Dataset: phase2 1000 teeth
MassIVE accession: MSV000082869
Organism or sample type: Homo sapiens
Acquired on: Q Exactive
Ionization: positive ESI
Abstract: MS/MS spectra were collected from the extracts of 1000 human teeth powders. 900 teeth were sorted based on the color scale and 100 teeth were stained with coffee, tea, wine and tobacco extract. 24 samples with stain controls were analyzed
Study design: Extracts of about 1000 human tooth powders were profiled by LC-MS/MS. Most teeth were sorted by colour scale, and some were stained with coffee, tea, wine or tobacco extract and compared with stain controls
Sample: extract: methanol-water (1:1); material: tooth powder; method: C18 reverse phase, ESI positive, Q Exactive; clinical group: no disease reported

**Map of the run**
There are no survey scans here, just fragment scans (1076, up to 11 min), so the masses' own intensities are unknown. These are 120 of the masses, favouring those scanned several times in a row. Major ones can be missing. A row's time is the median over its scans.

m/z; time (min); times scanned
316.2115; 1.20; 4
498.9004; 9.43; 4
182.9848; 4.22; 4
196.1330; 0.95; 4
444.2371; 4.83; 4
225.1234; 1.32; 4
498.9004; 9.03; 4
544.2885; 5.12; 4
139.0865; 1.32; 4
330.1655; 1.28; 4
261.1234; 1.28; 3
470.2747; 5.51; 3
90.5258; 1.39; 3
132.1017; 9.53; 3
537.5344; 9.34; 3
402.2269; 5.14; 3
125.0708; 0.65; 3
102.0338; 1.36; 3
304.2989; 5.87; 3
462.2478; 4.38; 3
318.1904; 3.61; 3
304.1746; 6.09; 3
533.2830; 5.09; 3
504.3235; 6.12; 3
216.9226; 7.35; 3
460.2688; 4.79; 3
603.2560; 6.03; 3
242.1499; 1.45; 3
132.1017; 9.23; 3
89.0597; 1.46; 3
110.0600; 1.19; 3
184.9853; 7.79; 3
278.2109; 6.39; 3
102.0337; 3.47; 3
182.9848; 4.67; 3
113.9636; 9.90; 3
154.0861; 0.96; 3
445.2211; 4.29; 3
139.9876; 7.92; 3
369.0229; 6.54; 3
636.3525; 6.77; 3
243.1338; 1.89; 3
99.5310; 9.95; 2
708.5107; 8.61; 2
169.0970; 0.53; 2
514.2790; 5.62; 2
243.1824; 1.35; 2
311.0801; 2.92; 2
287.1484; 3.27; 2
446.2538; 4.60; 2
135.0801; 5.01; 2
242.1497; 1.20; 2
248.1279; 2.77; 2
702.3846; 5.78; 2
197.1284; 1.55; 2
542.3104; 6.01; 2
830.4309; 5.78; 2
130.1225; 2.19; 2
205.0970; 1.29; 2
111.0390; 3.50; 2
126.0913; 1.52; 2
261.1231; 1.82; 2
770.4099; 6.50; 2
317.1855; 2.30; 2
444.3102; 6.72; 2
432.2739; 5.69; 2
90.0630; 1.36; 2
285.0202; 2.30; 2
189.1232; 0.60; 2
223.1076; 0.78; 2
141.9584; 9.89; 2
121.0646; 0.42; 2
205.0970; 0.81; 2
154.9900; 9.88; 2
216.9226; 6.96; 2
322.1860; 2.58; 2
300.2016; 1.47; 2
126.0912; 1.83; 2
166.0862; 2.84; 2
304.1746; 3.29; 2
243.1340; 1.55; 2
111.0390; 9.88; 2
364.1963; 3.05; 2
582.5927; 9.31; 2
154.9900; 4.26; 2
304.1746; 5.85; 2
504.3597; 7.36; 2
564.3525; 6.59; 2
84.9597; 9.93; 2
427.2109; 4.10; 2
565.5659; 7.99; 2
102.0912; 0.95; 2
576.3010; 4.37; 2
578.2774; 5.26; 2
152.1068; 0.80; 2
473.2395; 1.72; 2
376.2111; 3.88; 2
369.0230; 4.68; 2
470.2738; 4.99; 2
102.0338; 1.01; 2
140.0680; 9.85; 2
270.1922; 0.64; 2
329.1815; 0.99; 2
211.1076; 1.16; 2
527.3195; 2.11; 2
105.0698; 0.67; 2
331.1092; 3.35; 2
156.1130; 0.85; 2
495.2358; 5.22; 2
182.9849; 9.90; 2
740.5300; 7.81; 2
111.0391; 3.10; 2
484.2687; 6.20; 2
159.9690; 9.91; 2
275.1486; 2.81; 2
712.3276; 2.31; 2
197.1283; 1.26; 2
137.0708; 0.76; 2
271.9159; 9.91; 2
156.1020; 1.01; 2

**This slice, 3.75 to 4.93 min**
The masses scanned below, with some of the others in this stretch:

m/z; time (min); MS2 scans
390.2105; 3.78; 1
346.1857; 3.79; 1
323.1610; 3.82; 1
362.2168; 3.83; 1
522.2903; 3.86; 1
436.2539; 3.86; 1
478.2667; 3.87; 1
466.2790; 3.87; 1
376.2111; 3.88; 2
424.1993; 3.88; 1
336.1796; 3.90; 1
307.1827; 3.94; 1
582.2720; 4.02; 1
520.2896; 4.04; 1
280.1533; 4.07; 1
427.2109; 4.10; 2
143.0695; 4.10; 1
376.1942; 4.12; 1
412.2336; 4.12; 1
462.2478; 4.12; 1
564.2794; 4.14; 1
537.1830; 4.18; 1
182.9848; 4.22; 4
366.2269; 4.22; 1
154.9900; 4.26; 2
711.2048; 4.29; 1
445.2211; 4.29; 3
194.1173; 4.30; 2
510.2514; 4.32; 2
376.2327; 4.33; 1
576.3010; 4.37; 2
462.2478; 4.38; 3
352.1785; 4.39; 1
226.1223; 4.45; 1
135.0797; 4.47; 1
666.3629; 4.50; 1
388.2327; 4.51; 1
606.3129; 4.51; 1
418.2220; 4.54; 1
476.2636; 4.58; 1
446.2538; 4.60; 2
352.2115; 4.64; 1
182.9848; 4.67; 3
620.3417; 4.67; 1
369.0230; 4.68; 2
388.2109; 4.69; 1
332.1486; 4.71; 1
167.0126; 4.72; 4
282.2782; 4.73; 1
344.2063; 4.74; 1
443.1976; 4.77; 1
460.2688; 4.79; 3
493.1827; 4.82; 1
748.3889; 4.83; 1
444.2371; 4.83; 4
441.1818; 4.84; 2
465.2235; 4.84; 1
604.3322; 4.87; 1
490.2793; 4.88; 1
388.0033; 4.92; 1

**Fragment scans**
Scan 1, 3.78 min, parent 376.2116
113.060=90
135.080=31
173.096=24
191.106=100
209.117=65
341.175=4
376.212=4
Ion formula C21H30NO5+; adduct and structure open.
Annotated peaks: 113.060 = C6H9O2+; 135.080 = C9H11O+; 173.096 = C12H13O+; 191.106 = C12H15O2+ (C9H15NO3 lost); 209.117 = C12H17O3+ (C9H13NO2 lost); 341.175 = C21H25O4+ (H2O + NH3 lost); 376.212 = C21H30NO5+ (precursor)

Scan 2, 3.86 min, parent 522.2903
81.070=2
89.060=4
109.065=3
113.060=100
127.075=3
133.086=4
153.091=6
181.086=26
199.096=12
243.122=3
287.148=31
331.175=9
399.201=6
C24H44NO11+; most likely C24H40O11 as [M+NH4]+. No structure assigned.
Annotated peaks: 89.060 = C4H9O2+; 113.060 = C6H9O2+; 133.086 = C6H13O3+; 153.091 = C9H13O2+; 181.086 = C10H13O3+; 199.096 = C10H15O4+; 287.148 = C14H23O6+; 331.175 = C16H27O7+ (C8H17NO4 lost)

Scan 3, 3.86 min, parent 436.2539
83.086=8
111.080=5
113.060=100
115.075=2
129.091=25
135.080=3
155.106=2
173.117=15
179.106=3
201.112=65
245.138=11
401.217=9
C20H38NO9+; most likely C20H34O9 as [M+NH4]+. No structure assigned. A better scan would help confirm this.
Structure candidates for C20H34O9 [M+NH4]+, most likely first: C=C(C)C(=O)OCCOCCOCCOCCOCCOCCOC(=O)C(=C)C, p=12%; not listed, p=88%
Annotated peaks: 83.086 = C6H11+; 111.080 = C7H11O+; 113.060 = C6H9O2+; 129.091 = C7H13O2+; 173.117 = C9H17O3+; 201.112 = C10H17O4+; 245.138 = C12H21O5+ (C8H17NO4 lost); 401.217 = C20H33O8+ (H2O + NH3 lost)

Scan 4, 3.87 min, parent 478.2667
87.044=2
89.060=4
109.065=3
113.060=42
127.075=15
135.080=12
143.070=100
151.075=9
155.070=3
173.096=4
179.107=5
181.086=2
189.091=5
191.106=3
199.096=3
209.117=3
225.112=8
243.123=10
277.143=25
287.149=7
Candidate ion formulas, none certain: C22H40NO10+, score 0.11.

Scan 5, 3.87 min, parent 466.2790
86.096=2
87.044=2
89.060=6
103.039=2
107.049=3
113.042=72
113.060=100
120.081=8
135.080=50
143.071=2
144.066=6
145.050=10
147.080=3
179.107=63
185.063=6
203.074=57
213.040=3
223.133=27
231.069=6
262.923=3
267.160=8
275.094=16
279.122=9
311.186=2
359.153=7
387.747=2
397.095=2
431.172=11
Tentative composition C25H40NO7+.
Annotated peaks: 113.060 = C6H9O2+; 120.081 = C8H10N+; 135.080 = C9H11O+; 144.066 = C6H10NO3+; 145.050 = C6H9O4+; 179.107 = C11H15O2+; 203.074 = C15H9N+•; 223.133 = C13H19O3+; 267.160 = C15H23O4+ (C10H17NO3 lost); 279.122 = C15H19O5+ (C10H21NO2 lost)

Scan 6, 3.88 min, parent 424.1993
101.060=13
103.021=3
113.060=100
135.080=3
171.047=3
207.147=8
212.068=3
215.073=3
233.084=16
Candidate ion formulas, none certain: C18H34NO8S+, score 0.32.

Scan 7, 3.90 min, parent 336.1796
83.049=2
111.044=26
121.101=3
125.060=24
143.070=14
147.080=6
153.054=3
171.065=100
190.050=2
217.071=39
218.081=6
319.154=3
Tentative composition C18H26NO5+.
Annotated peaks: 111.044 = C6H7O2+; 125.060 = C7H9O2+; 143.070 = C7H11O3+ (C11H15NO2 lost); 147.080 = C10H11O+ (C8H15NO4 lost); 171.065 = C8H11O4+ (C10H15NO lost); 218.081 = C12H12NO3+ (C6H14O2 lost)

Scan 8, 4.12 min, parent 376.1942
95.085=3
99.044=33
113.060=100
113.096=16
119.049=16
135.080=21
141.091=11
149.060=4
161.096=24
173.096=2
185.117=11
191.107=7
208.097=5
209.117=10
Candidate ion formulas, none certain: C21H30NO3S+, score 0.72; C17H30NO8+, score 0.16. Top candidate: [M+H]+ of C21H29NO3S. Assuming C21H30NO3S+: assigned ions: 209.117 C12H17O3+, 208.097 C11H14NO3+, 191.107 C12H15O2+, 185.117 C10H17O3+, 161.096 C11H13O+, 141.091 C8H13O2+, 135.080 C9H11O+, 119.049 C8H7O+, 113.096 C7H13O+, 113.060 C6H9O2+, 99.044 C5H7O2+.

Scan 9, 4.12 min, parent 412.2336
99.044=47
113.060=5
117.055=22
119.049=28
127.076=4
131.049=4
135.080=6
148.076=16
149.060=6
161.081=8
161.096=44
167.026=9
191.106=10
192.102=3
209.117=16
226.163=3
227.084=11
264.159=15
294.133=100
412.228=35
Tentative composition C21H34NO7+.
Annotated peaks: 99.044 = C5H7O2+; 113.060 = C6H9O2+; 117.055 = C5H9O3+; 119.049 = C8H7O+; 135.080 = C9H11O+; 148.076 = C9H10NO+; 149.060 = C9H9O2+; 161.081 = C7H13O4+; 161.096 = C11H13O+; 191.106 = C12H15O2+; 209.117 = C12H17O3+; 264.159 = C15H22NO3+ (C6H12O4 lost); 294.133 = C15H20NO5+ (C6H14O2 lost); 412.228 = C21H34NO7+ (precursor)

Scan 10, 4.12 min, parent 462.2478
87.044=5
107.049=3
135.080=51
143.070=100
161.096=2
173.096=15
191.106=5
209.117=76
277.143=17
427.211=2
C25H36NO7+; most likely C25H32O7 as [M+NH4]+. No structure assigned. Likely class: Benzene and substituted derivatives.
Structure candidates for C25H32O7 [M+NH4]+, most likely first: C=C(C)C(=O)OCC(O)COc1ccc(C(C)(C)c2ccc(OCC(O)CO)cc2)cc1 (in silico), p=23%; not listed, p=77%
Annotated peaks: 87.044 = C4H7O2+; 135.080 = C9H11O+; 143.070 = C7H11O3+; 173.096 = C12H13O+; 191.106 = C12H15O2+; 209.117 = C12H17O3+; 277.143 = C16H21O4+ (C9H15NO3 lost)

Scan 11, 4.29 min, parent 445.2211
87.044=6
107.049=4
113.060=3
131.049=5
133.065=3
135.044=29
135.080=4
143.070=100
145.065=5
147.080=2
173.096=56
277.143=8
C25H33O7+; most likely C25H32O7 as [M+H]+. No structure assigned. Likely class: Benzene and substituted derivatives.
Structure candidates for C25H32O7 [M+H]+, most likely first: C=C(C)C(=O)OCC(O)COc1ccc(C(C)(C)c2ccc(OCC(O)CO)cc2)cc1 (in silico), p=22%; not listed, p=78%
Annotated peaks: 87.044 = C4H7O2+; 131.049 = C9H7O+; 135.044 = C8H7O2+; 143.070 = C7H11O3+; 145.065 = C10H9O+; 173.096 = C12H13O+; 277.143 = C16H21O4+ (C9H12O3 lost)

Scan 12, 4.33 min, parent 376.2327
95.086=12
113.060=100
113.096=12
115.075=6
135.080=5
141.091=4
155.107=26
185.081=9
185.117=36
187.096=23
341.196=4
C18H34NO7+; most likely C18H30O7 as [M+NH4]+. No structure assigned.
Annotated peaks: 95.086 = C7H11+; 113.060 = C6H9O2+; 113.096 = C7H13O+; 115.075 = C6H11O2+; 135.080 = C9H11O+; 141.091 = C8H13O2+; 155.107 = C9H15O2+; 185.081 = C9H13O4+ (C9H21NO3 lost); 185.117 = C10H17O3+ (C8H17NO4 lost); 187.096 = C9H15O4+ (C9H19NO3 lost); 341.196 = C18H29O6+ (H2O + NH3 lost)

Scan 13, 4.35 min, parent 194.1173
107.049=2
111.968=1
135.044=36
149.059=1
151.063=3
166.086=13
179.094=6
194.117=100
Ion formula C11H16NO2+; adduct and structure open.
Structure candidates, most likely first: Ethyl 4-(dimethylamino)benzoate, CCOC(=O)c1ccc(N(C)C)cc1 as [M+H]+, p=24%; 2-ethoxy-4-[1-hydroxy-2-(methylamino)ethyl]phenol, CCOc1cc(C(O)CNC)ccc1O as [M+H-H2O]+, p=7%; not listed, p=69%
Annotated peaks: 107.049 = C7H7O+ (C4H9NO lost); 135.044 = C8H7O2+ (C3H9N lost); 149.059 = C9H9O2+ (C2H7N lost); 166.086 = C9H12NO2+ (C2H4 lost); 179.094 = C10H13NO2+•; 194.117 = C11H16NO2+ (precursor)

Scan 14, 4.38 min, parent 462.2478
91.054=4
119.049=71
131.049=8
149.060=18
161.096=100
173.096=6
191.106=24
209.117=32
C25H36NO7+; most likely C25H32O7 as [M+NH4]+. No structure assigned.
Annotated peaks: 91.054 = C7H7+; 119.049 = C8H7O+; 131.049 = C9H7O+; 149.060 = C9H9O2+; 161.096 = C11H13O+; 173.096 = C12H13O+; 191.106 = C12H15O2+; 209.117 = C12H17O3+

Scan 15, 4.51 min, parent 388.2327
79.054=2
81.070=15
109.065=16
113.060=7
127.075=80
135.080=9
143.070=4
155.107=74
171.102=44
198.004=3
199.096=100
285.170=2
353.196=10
C19H34NO7+; most likely C19H30O7 as [M+NH4]+. No structure assigned.
Annotated peaks: 81.070 = C6H9+; 109.065 = C7H9O+; 113.060 = C6H9O2+; 127.075 = C7H11O2+; 135.080 = C9H11O+; 143.070 = C7H11O3+; 155.107 = C9H15O2+; 171.102 = C9H15O3+; 199.096 = C10H15O4+ (C9H19NO3 lost); 353.196 = C19H29O6+ (H2O + NH3 lost)

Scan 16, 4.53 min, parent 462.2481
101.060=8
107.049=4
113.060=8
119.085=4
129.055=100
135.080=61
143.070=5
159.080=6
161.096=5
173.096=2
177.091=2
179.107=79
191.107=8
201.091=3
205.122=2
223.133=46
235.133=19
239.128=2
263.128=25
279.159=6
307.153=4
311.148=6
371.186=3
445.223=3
C25H36NO7+; most likely C25H32O7 as [M+NH4]+. No structure assigned. Likely class: Benzene and substituted derivatives.
Annotated peaks: 101.060 = C5H9O2+; 107.049 = C7H7O+; 113.060 = C6H9O2+; 129.055 = C6H9O3+; 135.080 = C9H11O+; 143.070 = C7H11O3+; 159.080 = C11H11O+; 161.096 = C11H13O+; 179.107 = C11H15O2+; 191.107 = C12H15O2+; 223.133 = C13H19O3+; 235.133 = C14H19O3+; 263.128 = C15H19O4+ (C10H17NO3 lost); 279.159 = C16H23O4+ (C9H13NO3 lost); 307.153 = C17H23O5+ (C8H13NO2 lost); 311.148 = C16H23O6+ (C9H13NO lost)

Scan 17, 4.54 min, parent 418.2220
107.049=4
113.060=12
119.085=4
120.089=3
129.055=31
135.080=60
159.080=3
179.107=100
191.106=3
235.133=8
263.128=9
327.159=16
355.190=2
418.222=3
C23H32NO6+; most likely C23H28O6 as [M+NH4]+. No structure assigned. Likely class: Benzene and substituted derivatives.
Annotated peaks: 113.060 = C6H9O2+; 129.055 = C6H9O3+; 135.080 = C9H11O+; 179.107 = C11H15O2+; 235.133 = C14H19O3+ (C9H13NO3 lost); 263.128 = C15H19O4+ (C8H13NO2 lost); 327.159 = C20H23O4+ (C3H9NO2 lost); 418.222 = C23H32NO6+ (precursor)

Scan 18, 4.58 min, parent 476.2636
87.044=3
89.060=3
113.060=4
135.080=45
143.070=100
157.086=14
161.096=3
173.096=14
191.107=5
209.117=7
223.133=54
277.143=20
C26H38NO7+; most likely C26H34O7 as [M+NH4]+. No structure assigned.
Structure candidates for C26H34O7 [M+NH4]+, most likely first: CC=CC(=O)OCC(O)COc1ccc(C(C)(C)c2ccc(OCC(O)COC)cc2)cc1, p=13%; C=C(C)C(=O)OCC(O)COc1ccc(C(C)(C)c2ccc(OCC(O)COC)cc2)cc1 (in silico), p=10%; not listed, p=77%
Annotated peaks: 135.080 = C9H11O+; 143.070 = C7H11O3+; 157.086 = C8H13O3+; 173.096 = C12H13O+; 191.107 = C12H15O2+; 209.117 = C12H17O3+; 223.133 = C13H19O3+; 277.143 = C16H21O4+ (C10H17NO3 lost)

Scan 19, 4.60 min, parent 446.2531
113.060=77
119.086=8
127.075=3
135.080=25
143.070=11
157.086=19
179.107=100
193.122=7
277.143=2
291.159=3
C25H36NO6+; most likely C25H32O6 as [M+NH4]+. No structure assigned.
Structure candidates for C25H32O6 [M+NH4]+, most likely first: C=C(C)C(=O)OCCOCCOc1ccc(C(C)(C)c2ccc(OCCO)cc2)cc1, p=46%; not listed, p=54%
Annotated peaks: 113.060 = C6H9O2+; 119.086 = C9H11+; 135.080 = C9H11O+; 143.070 = C7H11O3+; 157.086 = C8H13O3+; 179.107 = C11H15O2+; 193.122 = C12H17O2+

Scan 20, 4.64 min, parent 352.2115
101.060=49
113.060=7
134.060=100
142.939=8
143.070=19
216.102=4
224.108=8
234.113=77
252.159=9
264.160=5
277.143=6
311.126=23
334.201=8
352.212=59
C19H30NO5+; most likely C19H29NO5 as [M+H]+. No structure assigned.
Annotated peaks: 101.060 = C5H9O2+; 113.060 = C6H9O2+; 134.060 = C8H8NO+; 143.070 = C7H11O3+; 234.113 = C13H16NO3+ (C6H14O2 lost); 252.159 = C14H22NO3+ (C5H8O2 lost); 264.160 = C15H22NO3+ (C4H8O2 lost); 277.143 = C16H21O4+ (C3H9NO lost); 334.201 = C19H28NO4+ (H2O lost); 352.212 = C19H30NO5+ (precursor)

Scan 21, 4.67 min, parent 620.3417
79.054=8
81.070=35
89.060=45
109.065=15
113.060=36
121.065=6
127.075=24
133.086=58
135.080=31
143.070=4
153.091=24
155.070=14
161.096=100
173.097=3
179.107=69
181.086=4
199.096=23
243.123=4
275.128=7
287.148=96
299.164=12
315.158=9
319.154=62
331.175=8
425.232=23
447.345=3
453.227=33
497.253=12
C33H50NO10+; most likely C33H46O10 as [M+NH4]+. No structure assigned.
Annotated peaks: 79.054 = C6H7+; 81.070 = C6H9+; 89.060 = C4H9O2+; 109.065 = C7H9O+; 113.060 = C6H9O2+; 121.065 = C8H9O+; 127.075 = C7H11O2+; 133.086 = C6H13O3+; 135.080 = C9H11O+; 153.091 = C9H13O2+; 155.070 = C8H11O3+; 161.096 = C11H13O+; 179.107 = C11H15O2+; 199.096 = C10H15O4+; 275.128 = C16H19O4+; 287.148 = C14H23O6+; 299.164 = C19H23O3+; 315.158 = C19H23O4+; 319.154 = C18H23O5+; 331.175 = C16H27O7+; 425.232 = C26H33O5+ (C7H17NO5 lost)

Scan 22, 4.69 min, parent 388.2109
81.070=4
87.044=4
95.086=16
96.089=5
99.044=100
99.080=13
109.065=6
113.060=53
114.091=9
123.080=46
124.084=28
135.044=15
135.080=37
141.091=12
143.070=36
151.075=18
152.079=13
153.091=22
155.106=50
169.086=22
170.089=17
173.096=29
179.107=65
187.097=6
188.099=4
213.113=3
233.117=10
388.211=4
Tentative composition C22H30NO5+.
Annotated peaks: 87.044 = C4H7O2+; 95.086 = C7H11+; 99.044 = C5H7O2+; 99.080 = C6H11O+; 109.065 = C7H9O+; 113.060 = C6H9O2+; 114.091 = C6H12NO+; 123.080 = C8H11O+; 135.044 = C8H7O2+; 135.080 = C9H11O+; 141.091 = C8H13O2+; 143.070 = C7H11O3+; 151.075 = C9H11O2+; 153.091 = C9H13O2+; 155.106 = C9H15O2+; 169.086 = C9H13O3+; 173.096 = C12H13O+; 179.107 = C11H15O2+; 187.097 = C9H15O4+; 233.117 = C14H17O3+ (C8H13NO2 lost); 388.211 = C22H30NO5+ (precursor)

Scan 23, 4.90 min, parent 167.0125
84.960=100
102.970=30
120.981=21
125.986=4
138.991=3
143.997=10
Reads as inorganic or metal-containing ion.

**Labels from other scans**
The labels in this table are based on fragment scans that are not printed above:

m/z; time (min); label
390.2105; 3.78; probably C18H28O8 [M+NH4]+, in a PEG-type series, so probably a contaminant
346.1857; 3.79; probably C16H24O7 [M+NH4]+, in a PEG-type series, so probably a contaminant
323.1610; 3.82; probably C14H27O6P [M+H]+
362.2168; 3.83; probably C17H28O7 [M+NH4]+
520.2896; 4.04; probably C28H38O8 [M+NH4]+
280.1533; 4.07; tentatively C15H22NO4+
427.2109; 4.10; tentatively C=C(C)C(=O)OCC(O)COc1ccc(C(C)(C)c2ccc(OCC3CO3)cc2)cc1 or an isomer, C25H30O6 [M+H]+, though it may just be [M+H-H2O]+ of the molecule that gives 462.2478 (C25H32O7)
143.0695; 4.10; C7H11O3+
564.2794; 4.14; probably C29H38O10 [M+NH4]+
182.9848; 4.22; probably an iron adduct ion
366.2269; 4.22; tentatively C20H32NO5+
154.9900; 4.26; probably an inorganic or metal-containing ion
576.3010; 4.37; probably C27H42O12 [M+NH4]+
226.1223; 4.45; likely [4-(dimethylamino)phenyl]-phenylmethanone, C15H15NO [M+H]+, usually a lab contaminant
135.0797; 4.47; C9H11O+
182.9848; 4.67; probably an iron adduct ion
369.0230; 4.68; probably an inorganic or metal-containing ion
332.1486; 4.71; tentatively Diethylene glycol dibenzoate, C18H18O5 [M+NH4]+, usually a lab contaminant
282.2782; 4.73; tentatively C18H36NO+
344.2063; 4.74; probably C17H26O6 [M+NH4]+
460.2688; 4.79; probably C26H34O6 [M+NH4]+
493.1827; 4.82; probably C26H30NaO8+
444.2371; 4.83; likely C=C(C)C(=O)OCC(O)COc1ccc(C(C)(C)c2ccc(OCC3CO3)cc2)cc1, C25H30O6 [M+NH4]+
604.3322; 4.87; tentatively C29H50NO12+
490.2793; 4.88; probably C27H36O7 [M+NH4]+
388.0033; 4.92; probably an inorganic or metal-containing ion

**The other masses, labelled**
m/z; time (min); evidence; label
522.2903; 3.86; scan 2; probably C24H40O11 [M+NH4]+, in a PEG-type series, so probably a contaminant
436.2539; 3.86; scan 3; probably C20H34O9 [M+NH4]+
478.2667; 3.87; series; likely an ethoxylated polymer, in a series with steps of C2H4O
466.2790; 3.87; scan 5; tentatively C25H40NO7+
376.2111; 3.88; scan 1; C21H30NO5+
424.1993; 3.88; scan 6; unassigned
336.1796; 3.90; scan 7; tentatively C18H26NO5+
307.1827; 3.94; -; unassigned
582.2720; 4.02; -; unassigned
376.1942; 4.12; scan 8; unassigned
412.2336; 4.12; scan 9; tentatively C21H34NO7+
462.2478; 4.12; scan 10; probably C25H32O7 [M+NH4]+
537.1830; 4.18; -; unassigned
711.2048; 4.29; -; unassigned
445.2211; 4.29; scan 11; probably C25H32O7 [M+H]+
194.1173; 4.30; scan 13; C11H16NO2+
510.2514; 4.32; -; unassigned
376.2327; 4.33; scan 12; probably C18H30O7 [M+NH4]+
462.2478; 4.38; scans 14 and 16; probably C25H32O7 [M+NH4]+
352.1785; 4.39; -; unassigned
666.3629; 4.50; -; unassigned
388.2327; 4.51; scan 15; probably C19H30O7 [M+NH4]+
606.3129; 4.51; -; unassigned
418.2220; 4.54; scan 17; probably C23H28O6 [M+NH4]+
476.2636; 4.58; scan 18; probably C26H34O7 [M+NH4]+
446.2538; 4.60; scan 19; probably C25H32O6 [M+NH4]+
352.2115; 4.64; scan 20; probably C19H29NO5 [M+H]+
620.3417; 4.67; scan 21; probably C33H46O10 [M+NH4]+
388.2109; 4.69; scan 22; tentatively C22H30NO5+
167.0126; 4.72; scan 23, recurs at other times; probably an inorganic or metal-containing ion (perhaps background, or a peak's tail)
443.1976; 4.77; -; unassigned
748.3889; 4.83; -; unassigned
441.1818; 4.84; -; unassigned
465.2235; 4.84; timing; probably [M+Na]+ of the molecule that gives 460.2688 (C26H34O6)

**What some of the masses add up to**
- At 4.79 min, 2 masses probably come from one molecule, C26H34O6: 460.2688 [M+NH4]+ and 465.2235 [M+Na]+.